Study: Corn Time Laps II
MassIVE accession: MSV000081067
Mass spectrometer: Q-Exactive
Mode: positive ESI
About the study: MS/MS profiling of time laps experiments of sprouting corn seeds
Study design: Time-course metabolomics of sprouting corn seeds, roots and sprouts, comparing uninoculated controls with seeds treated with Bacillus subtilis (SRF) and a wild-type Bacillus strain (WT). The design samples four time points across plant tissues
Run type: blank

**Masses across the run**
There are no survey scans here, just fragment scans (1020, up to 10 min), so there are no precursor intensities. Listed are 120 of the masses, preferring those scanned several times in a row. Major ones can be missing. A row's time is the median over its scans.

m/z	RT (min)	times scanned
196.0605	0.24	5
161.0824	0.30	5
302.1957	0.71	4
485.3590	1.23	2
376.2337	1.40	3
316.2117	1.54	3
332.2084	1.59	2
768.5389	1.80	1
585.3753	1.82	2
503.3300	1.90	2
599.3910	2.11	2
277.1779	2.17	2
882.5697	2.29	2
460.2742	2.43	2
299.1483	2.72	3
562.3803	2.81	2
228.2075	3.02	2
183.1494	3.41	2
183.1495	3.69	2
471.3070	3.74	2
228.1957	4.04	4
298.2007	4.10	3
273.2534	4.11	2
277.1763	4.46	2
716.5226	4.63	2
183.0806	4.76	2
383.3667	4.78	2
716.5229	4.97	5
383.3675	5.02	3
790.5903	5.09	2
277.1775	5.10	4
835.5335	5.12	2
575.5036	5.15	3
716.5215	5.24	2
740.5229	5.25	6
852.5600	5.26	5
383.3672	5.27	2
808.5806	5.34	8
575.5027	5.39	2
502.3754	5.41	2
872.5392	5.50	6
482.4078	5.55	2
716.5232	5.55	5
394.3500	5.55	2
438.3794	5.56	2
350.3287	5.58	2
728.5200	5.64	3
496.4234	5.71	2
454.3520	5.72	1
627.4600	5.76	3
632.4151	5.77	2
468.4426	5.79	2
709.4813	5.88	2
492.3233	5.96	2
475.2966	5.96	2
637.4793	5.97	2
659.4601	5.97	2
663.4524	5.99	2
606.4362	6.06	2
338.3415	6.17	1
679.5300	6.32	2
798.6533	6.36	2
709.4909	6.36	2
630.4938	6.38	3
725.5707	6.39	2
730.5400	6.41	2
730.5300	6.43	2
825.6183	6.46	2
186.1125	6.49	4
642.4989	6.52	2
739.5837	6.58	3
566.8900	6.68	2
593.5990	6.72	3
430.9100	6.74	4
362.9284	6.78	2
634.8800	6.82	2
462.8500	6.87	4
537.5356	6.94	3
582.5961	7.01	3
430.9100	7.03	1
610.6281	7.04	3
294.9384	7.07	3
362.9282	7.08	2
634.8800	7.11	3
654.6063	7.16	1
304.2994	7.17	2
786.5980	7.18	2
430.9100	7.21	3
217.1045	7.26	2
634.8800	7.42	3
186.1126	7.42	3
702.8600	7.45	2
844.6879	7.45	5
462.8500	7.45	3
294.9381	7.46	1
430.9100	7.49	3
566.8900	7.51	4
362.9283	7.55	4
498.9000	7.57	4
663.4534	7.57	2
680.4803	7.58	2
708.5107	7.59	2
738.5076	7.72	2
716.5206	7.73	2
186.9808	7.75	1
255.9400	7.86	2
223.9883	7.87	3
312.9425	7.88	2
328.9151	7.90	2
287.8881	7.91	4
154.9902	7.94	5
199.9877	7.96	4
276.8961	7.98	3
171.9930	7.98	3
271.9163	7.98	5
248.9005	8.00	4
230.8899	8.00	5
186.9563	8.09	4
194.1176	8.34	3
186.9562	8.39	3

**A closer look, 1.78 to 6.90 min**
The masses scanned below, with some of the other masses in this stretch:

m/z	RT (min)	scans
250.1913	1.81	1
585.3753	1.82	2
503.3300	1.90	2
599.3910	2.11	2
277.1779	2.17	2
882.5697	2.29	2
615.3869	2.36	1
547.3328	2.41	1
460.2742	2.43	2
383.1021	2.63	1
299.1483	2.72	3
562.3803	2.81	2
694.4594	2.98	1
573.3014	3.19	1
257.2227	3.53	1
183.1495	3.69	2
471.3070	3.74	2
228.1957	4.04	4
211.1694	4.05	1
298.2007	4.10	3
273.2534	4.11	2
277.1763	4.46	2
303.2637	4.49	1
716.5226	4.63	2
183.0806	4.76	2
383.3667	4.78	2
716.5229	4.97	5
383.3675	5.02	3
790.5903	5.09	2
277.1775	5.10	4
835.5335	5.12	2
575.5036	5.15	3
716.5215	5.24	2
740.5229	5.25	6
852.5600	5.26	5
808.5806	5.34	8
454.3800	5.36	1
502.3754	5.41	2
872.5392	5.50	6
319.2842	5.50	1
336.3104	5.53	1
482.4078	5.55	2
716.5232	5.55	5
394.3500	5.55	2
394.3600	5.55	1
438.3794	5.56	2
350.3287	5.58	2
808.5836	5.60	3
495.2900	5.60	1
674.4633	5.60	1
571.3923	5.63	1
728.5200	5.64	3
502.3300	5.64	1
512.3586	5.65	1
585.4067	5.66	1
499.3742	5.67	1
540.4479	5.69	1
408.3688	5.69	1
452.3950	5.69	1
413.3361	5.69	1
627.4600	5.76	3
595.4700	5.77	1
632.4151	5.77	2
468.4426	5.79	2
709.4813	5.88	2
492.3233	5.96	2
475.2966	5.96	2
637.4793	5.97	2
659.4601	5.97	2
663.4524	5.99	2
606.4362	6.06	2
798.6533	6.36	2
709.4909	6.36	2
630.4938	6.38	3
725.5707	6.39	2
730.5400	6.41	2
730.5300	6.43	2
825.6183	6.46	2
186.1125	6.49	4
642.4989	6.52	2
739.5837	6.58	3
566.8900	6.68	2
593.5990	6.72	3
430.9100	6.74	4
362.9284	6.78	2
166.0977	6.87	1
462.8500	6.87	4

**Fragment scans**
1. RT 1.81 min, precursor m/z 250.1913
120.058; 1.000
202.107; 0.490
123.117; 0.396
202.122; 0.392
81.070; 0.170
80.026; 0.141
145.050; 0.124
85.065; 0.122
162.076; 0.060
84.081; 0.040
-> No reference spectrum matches. Formula: undetermined. Fragments with one fitting formula: 123.117 C9H15+, 81.070 C6H9+.

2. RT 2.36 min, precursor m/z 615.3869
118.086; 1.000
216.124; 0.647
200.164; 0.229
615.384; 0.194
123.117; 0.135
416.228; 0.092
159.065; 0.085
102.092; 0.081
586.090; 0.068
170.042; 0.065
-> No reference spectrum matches. Formula: undetermined. Fragments with one fitting formula: 123.117 C9H15+, 118.086 C5H12NO2+, 102.092 C5H12NO+.

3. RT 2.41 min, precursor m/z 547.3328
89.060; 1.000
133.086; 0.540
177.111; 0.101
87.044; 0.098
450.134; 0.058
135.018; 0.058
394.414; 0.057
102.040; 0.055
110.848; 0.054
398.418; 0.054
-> [M+H]+ of C24H50O13, probably dodecaethylene glycol, OCCOCCOCCOCCOCCOCCOCCOCCOCCOCCOCCOCCO. (p = 0.82). Likely class: Organooxygen compounds.
Possible structures for C24H50O13 [M+H]+ (probability): 82% dodecaethylene glycol, OCCOCCOCCOCCOCCOCCOCCOCCOCCOCCOCCOCCO; 18% something else
Peak formulas, by exact mass: 177.111 = C8H17O4+ from *CCOCCOCCOCCO; 133.086 = C6H13O3+ from *CCOCCOCCO; 89.060 = C4H9O2+ from *CCOCCO; 87.044 = C4H7O2+

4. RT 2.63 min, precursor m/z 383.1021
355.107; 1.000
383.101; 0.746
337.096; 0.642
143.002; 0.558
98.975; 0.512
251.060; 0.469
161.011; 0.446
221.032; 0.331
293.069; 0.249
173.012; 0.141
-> Reads as calcium adduct ion (CaC16H23O8+). (p = 0.82)

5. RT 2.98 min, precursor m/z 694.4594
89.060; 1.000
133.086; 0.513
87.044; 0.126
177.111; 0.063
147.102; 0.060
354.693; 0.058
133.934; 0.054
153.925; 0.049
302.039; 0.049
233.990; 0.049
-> Likely formula C31H64O15 ([M+NH4]+, ion C31H68NO15+). (p = 0.84). Likely class: Organooxygen compounds.
Peak formulas, by exact mass: 177.111 = C8H17O4+; 147.102 = C7H15O3+; 133.086 = C6H13O3+; 89.060 = C4H9O2+; 87.044 = C4H7O2+

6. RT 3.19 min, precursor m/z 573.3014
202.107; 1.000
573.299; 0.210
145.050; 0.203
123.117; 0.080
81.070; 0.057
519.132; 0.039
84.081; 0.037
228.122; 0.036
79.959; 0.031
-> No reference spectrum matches. Formula candidates: C27H45N2O11+ 0.13. Fragments with one fitting formula: 123.117 C9H15+, 81.070 C6H9+.

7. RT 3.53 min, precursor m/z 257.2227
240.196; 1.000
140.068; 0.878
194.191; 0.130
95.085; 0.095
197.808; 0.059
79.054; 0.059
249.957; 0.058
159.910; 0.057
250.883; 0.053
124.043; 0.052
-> Best ion formula, uncertain: C14H29N2O2+. (p = 0.78).
Peak formulas, by exact mass: 240.196 = C14H26NO2+ (NH3 lost); 194.191 = C13H24N+ (CH5NO2 lost); 95.085 = C7H11+ (C7H18N2O2 lost); 79.054 = C6H7+

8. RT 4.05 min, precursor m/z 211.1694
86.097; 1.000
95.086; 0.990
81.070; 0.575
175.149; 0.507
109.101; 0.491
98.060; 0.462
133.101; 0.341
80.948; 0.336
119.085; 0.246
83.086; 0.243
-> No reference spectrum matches. Formula: undetermined. Precursor loses 2 H2O to 175.149. Fragments with one fitting formula: 109.101 C8H13+, 95.086 C7H11+, 83.086 C6H11+, 81.070 C6H9+.

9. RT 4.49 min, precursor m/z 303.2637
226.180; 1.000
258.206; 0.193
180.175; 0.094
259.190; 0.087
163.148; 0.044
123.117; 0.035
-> Best ion formula, uncertain: C16H35N2O3+. (p = 0.60).
Peak formulas, by exact mass: 258.206 = C14H28NO3+ (C2H7N lost); 226.180 = C13H24NO2+; 163.148 = C12H19+

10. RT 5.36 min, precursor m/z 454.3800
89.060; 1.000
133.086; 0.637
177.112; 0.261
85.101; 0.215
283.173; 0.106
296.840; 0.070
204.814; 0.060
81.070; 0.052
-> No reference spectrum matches. Formula: undetermined. Fragments with one fitting formula: 89.060 C4H9O2+, 85.101 C6H13+, 81.070 C6H9+.

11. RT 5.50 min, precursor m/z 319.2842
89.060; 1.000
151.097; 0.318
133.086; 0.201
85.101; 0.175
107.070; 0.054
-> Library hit: Triethylene Glycol Monododecyl Ether; C18H38O4; [M+H]+; CCCCCCCCCCCCOCCOCCOCCO. Chain, branch and double-bond positions are not determined.
Peak formulas, by exact mass: 151.097 = C6H15O4+ (C12H24 lost); 107.070 = C4H11O3+; 85.101 = C6H13+

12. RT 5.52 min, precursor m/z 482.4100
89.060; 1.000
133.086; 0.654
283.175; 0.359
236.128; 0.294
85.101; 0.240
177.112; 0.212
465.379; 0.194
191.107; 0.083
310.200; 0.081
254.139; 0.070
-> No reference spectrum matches. Formula: undetermined. Fragments with one fitting formula: 89.060 C4H9O2+, 85.101 C6H13+.

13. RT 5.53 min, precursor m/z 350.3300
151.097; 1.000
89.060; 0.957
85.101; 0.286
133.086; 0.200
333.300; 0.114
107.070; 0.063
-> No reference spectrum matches. Formula: undetermined. Fragments with one fitting formula: 107.070 C4H11O3+, 89.060 C4H9O2+, 85.101 C6H13+.

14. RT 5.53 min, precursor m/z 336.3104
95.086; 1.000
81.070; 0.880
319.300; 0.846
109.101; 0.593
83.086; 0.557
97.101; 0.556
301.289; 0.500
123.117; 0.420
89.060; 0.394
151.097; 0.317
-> Appears at about the same time as scan 11, and together they fit one molecule, C18H38O4, as [M+H]+ there and [M+NH4]+ here. [M+NH4]+ of C18H38O4; a weak lead is Triethylene Glycol Monododecyl Ether, CCCCCCCCCCCCOCCOCCOCCO or something close to it. (p = 0.63). Likely class: Organooxygen compounds. A better scan would help confirm this.
Peak formulas, by exact mass: 151.097 = C6H15O4+ (C12H27N lost); 123.117 = C9H15+; 109.101 = C8H13+; 97.101 = C7H13+; 95.086 = C7H11+; 83.086 = C6H11+; 81.070 = C6H9+

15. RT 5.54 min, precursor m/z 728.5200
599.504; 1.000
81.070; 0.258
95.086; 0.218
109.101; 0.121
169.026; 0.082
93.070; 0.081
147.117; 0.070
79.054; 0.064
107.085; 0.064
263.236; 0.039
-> Likely CCCCCC=CCC=CCCCCCCCC(=O)OCC(COP(=O)(O)OC)OC(=O)CCCCCCCC=CCC=CCCCCC or a close isomer (C40H71O8P, [M+NH4]+). (p = 0.74). Likely class: Glycerophospholipids.
Peak formulas, by exact mass: 599.504 = C39H67O4+; 169.026 = C4H10O5P+; 147.117 = C11H15+; 109.101 = C8H13+; 107.085 = C8H11+; 95.086 = C7H11+; 93.070 = C7H9+; 81.070 = C6H9+; 79.054 = C6H7+

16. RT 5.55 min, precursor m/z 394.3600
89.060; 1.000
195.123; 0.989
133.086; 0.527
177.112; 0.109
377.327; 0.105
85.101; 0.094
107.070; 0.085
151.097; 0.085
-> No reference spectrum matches. Formula: undetermined. Fragments with one fitting formula: 107.070 C4H11O3+, 89.060 C4H9O2+, 85.101 C6H13+.

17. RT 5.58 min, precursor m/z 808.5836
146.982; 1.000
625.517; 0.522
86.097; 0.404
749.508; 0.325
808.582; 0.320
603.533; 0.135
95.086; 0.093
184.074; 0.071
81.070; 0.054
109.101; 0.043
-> Likely formula C44H84NO8P ([M+Na]+, ion C44H84NNaO8P+). (p = 0.72). Likely class: Glycerophospholipids.
Peak formulas, by exact mass: 808.582 = C44H84NNaO8P+ precursor; 749.508 = C41H75NaO8P+ (C3H9N lost); 146.982 = C2H5NaO4P+; 109.101 = C8H13+; 95.086 = C7H11+; 86.097 = C5H12N+; 81.070 = C6H9+

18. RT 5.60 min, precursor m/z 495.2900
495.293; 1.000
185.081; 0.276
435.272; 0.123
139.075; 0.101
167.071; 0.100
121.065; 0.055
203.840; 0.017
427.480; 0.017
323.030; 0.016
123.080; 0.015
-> Likely formula C25H44O8 ([M+Na]+, ion C25H44NaO8+). (p = 0.71).
Peak formulas, by exact mass: 495.293 = C25H44NaO8+ precursor; 435.272 = C23H40NaO6+ (C2H4O2 lost); 185.081 = C9H13O4+; 167.071 = C9H11O3+; 139.075 = C8H11O2+; 123.080 = C8H11O+; 121.065 = C8H9O+

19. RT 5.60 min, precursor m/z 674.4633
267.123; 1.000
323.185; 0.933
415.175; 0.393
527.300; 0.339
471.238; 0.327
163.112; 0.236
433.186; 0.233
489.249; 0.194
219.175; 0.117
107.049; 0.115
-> [M+NH4]+ of C39H60O8, probably CC(C)(C)c1cc(CCC(=O)OCC(CO)(CO)COC(=O)CCc2cc(C(C)(C)C)c(O)c(C(C)(C)C)c2)cc(C(C)(C)C)c1O. (p = 0.77). Likely class: Benzene and substituted derivatives.
Possible structures for C39H60O8 [M+NH4]+ (probability): 77% CC(C)(C)c1cc(CCC(=O)OCC(CO)(CO)COC(=O)CCc2cc(C(C)(C)C)c(O)c(C(C)(C)C)c2)cc(C(C)(C)C)c1O; 23% something else
Peak formulas, by exact mass: 489.249 = C27H37O8+ (C12H27N lost); 433.186 = C23H29O8+; 323.185 = C18H27O5+; 267.123 = C14H19O5+; 219.175 = C15H23O+ from *Cc1cc(C(C)(C)C)c(O)c(C(C)(C)C)c1; 163.112 = C11H15O+; 107.049 = C7H7O+ hydroxybenzyl

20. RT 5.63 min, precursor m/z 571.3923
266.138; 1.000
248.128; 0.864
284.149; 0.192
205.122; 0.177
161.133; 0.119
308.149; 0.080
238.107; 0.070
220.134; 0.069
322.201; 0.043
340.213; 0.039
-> Best ion formula, uncertain: C30H55N2O8+. A better scan would help confirm this. (p = 0.69).
Peak formulas, by exact mass: 322.201 = C18H28NO4+; 308.149 = C16H22NO5+; 284.149 = C14H22NO5+; 266.138 = C14H20NO4+; 248.128 = C14H18NO3+; 238.107 = C12H16NO4+; 220.134 = C13H18NO2+; 205.122 = C13H17O2+; 161.133 = C12H17+

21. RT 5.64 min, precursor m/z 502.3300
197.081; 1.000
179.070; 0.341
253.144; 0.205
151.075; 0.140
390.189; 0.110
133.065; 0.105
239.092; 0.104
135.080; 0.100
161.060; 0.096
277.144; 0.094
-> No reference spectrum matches. Formula candidates: C26H49NO6P+ 0.35.

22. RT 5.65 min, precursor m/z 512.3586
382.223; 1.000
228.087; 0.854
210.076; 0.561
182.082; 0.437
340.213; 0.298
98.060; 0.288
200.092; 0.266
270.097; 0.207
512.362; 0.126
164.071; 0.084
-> Likely formula C28H49NO7 ([M+H]+, ion C28H50NO7+). A better scan would help confirm this. (p = 0.72).
Peak formulas, by exact mass: 512.362 = C28H50NO7+ precursor; 382.223 = C20H32NO6+ (C8H18O lost); 340.213 = C18H30NO5+ (C10H20O2 lost); 270.097 = C12H16NO6+; 228.087 = C10H14NO5+; 210.076 = C10H12NO4+; 200.092 = C9H14NO4+; 182.082 = C9H12NO3+; 164.071 = C9H10NO2+; 98.060 = C5H8NO+

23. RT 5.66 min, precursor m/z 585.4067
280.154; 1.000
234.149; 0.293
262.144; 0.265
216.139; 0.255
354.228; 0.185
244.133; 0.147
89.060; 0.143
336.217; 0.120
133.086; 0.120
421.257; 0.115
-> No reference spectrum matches. Formula: undetermined. Fragments with one fitting formula: 89.060 C4H9O2+.

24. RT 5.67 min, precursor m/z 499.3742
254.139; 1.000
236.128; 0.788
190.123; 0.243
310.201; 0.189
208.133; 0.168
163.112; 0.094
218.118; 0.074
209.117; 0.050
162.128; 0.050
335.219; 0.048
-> Best ion formula, uncertain: C27H51N2O6+. (p = 0.61).
Peak formulas, by exact mass: 335.219 = C15H31N2O6+ (C12H20 lost); 310.201 = C17H28NO4+ (C10H23NO2 lost); 254.139 = C13H20NO4+; 236.128 = C13H18NO3+; 218.118 = C13H16NO2+; 209.117 = C12H17O3+; 208.133 = C12H18NO2+; 190.123 = C12H16NO+; 163.112 = C11H15O+; 162.128 = C11H16N+

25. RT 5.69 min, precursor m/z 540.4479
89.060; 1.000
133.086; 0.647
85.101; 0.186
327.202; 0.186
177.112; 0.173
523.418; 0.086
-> [M+NH4]+ of C28H58O8; a weak lead is CCCCCCCCCCCCCCOCCOCCOCCOCCOCCOCCOCCO or something close to it. (p = 0.59). Likely class: Organooxygen compounds.
Peak formulas, by exact mass: 523.418 = C28H59O8+ (NH3 lost); 327.202 = C14H31O8+; 85.101 = C6H13+

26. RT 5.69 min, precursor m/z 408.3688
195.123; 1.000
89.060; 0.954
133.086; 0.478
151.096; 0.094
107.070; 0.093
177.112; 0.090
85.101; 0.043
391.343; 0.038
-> [M+NH4]+ of C22H46O5; a weak lead is 2-[2-[2-(2-tetradecoxyethoxy)ethoxy]ethoxy]ethanol, CCCCCCCCCCCCCCOCCOCCOCCOCCO or something close to it. (p = 0.65). Likely class: Organooxygen compounds.
Peak formulas, by exact mass: 195.123 = C8H19O5+; 151.096 = C6H15O4+; 107.070 = C4H11O3+; 85.101 = C6H13+

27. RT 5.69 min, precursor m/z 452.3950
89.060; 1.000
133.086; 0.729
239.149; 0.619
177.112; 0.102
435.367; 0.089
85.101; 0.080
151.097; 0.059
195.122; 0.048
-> Likely CCCCCCCCCCCCCCOCCOCCOCCOCCOCCO or a close isomer (C24H50O6, [M+NH4]+). (p = 0.75). Likely class: Organooxygen compounds.
Peak formulas, by exact mass: 435.367 = C24H51O6+ (NH3 lost); 239.149 = C10H23O6+; 195.122 = C8H19O5+; 151.097 = C6H15O4+; 85.101 = C6H13+

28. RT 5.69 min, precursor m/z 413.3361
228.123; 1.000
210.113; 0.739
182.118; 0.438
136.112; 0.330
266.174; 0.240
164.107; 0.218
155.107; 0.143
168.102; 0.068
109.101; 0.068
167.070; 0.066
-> Best ion formula, uncertain: C23H45N2O4+. (p = 0.78).
Peak formulas, by exact mass: 228.123 = C11H18NO4+ (C12H27N lost); 210.113 = C11H16NO3+; 182.118 = C10H16NO2+; 168.102 = C9H14NO2+; 167.070 = C9H11O3+; 164.107 = C10H14NO+; 155.107 = C9H15O2+; 136.112 = C9H14N+; 109.101 = C8H13+

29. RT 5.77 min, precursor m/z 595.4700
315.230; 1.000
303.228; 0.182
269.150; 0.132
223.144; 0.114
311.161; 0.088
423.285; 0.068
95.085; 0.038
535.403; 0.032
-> Likely formula C37H64O4 ([M+Na]+, ion C37H64NaO4+). Another ion of the same compound would help confirm this. (p = 0.73).
Peak formulas, by exact mass: 423.285 = C26H40NaO3+ (C11H24O lost); 315.230 = C19H32NaO2+; 311.161 = C18H24NaO3+; 303.228 = C18H32NaO2+

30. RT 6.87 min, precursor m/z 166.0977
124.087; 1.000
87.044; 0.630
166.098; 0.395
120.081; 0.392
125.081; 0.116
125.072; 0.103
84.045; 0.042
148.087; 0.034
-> Likely formula C8H11N3O ([M+H]+, ion C8H12N3O+).

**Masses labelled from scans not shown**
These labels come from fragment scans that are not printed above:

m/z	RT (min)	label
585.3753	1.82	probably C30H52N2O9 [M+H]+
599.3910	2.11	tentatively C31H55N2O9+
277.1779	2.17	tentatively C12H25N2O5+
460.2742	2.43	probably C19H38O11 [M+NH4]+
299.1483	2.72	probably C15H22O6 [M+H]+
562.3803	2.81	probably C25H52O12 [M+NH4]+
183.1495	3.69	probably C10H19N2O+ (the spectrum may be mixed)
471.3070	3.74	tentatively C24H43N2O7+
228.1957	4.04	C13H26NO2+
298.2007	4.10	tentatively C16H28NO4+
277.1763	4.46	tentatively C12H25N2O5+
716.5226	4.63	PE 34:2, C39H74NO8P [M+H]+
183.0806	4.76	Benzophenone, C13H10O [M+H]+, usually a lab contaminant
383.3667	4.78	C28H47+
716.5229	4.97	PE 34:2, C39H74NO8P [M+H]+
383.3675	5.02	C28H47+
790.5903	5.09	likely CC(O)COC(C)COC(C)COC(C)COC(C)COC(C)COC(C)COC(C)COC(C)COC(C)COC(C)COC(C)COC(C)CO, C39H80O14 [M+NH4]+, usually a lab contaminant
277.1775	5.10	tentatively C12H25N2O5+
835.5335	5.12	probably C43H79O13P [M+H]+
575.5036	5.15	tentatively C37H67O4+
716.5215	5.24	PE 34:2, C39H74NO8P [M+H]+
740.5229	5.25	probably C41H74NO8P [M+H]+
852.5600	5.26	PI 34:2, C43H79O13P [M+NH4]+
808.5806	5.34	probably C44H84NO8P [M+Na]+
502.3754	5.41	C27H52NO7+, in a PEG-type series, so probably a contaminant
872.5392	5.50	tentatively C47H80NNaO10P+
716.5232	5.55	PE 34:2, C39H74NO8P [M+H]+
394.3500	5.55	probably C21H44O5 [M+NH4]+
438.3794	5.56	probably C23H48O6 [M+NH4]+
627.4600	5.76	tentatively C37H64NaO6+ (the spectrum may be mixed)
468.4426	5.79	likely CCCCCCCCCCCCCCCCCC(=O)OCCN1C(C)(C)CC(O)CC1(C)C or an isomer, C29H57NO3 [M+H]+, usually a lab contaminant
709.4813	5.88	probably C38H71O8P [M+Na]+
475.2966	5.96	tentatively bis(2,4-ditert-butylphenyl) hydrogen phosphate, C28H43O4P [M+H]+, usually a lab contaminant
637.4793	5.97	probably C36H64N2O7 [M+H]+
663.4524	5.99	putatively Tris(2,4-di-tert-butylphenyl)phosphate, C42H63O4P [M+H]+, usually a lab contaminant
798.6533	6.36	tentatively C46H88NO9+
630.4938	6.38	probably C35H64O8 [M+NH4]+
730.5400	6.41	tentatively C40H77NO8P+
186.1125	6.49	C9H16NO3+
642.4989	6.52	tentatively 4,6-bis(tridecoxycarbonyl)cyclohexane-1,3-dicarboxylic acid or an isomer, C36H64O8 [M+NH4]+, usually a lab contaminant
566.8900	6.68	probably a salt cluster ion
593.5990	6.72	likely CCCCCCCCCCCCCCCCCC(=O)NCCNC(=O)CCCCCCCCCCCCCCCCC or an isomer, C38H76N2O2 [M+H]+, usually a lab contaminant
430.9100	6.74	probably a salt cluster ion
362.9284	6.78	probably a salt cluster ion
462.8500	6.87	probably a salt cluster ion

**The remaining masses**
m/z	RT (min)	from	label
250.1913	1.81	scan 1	not assigned
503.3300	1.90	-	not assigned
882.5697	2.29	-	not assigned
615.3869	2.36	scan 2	not assigned
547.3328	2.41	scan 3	likely dodecaethylene glycol, C24H50O13 [M+H]+, usually a lab contaminant
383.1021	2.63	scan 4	probably a calcium adduct ion
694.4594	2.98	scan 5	probably C31H64O15 [M+NH4]+
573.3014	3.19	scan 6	not assigned
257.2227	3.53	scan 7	tentatively C14H29N2O2+
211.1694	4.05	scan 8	not assigned
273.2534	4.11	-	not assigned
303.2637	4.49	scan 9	tentatively C16H35N2O3+
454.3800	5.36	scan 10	not assigned
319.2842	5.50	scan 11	putatively Triethylene Glycol Monododecyl Ether or an isomer, C18H38O4 [M+H]+, usually a lab contaminant
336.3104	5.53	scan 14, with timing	probably [M+NH4]+ of the molecule that gives 319.2842 (putatively Triethylene Glycol Monododecyl Ether or an isomer), usually a lab contaminant
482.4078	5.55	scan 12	not assigned
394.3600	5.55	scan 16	not assigned
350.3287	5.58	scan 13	not assigned
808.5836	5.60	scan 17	probably C44H84NO8P [M+Na]+
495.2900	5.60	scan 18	probably C25H44O8 [M+Na]+
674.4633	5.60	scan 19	likely CC(C)(C)c1cc(CCC(=O)OCC(CO)(CO)COC(=O)CCc2cc(C(C)(C)C)c(O)c(C(C)(C)C)c2)cc(C(C)(C)C)c1O, C39H60O8 [M+NH4]+, usually a lab contaminant
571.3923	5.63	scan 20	tentatively C30H55N2O8+
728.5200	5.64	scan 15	likely CCCCCC=CCC=CCCCCCCCC(=O)OCC(COP(=O)(O)OC)OC(=O)CCCCCCCC=CCC=CCCCCC or an isomer, C40H71O8P [M+NH4]+
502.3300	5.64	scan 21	not assigned
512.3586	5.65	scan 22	probably C28H49NO7 [M+H]+
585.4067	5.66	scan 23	not assigned
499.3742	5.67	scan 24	tentatively C27H51N2O6+
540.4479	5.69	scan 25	tentatively CCCCCCCCCCCCCCOCCOCCOCCOCCOCCOCCOCCO or an isomer, C28H58O8 [M+NH4]+, usually a lab contaminant
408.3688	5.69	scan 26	tentatively 2-[2-[2-(2-tetradecoxyethoxy)ethoxy]ethoxy]ethanol or an isomer, C22H46O5 [M+NH4]+, usually a lab contaminant
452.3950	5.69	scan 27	likely CCCCCCCCCCCCCCOCCOCCOCCOCCOCCO or an isomer, C24H50O6 [M+NH4]+, usually a lab contaminant
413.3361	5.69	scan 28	tentatively C23H45N2O4+
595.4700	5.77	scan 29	probably C37H64O4 [M+Na]+
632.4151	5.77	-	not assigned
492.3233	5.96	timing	probably [M+NH4]+ of the molecule that gives 475.2966 (C28H43O4P), usually a lab contaminant
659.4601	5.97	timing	probably [M+Na]+ of the molecule that gives 637.4793 (C36H64N2O7)
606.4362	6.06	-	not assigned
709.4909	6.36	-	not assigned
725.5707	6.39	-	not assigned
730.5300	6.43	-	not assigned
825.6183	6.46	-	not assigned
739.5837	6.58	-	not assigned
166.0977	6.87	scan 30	probably C8H11N3O [M+H]+

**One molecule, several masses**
- At 5.50 min, 2 masses probably come from one molecule, putatively Triethylene Glycol Monododecyl Ether or an isomer (C18H38O4), usually a lab contaminant: 319.2842 [M+H]+ and 336.3104 [M+NH4]+.
- At 5.96 min, 2 masses probably come from one molecule, tentatively bis(2,4-ditert-butylphenyl) hydrogen phosphate (C28H43O4P), usually a lab contaminant: 475.2966 [M+H]+ and 492.3233 [M+NH4]+.
- At 5.97 min, 2 masses probably come from one molecule, C36H64N2O7: 637.4793 [M+H]+ and 659.4601 [M+Na]+.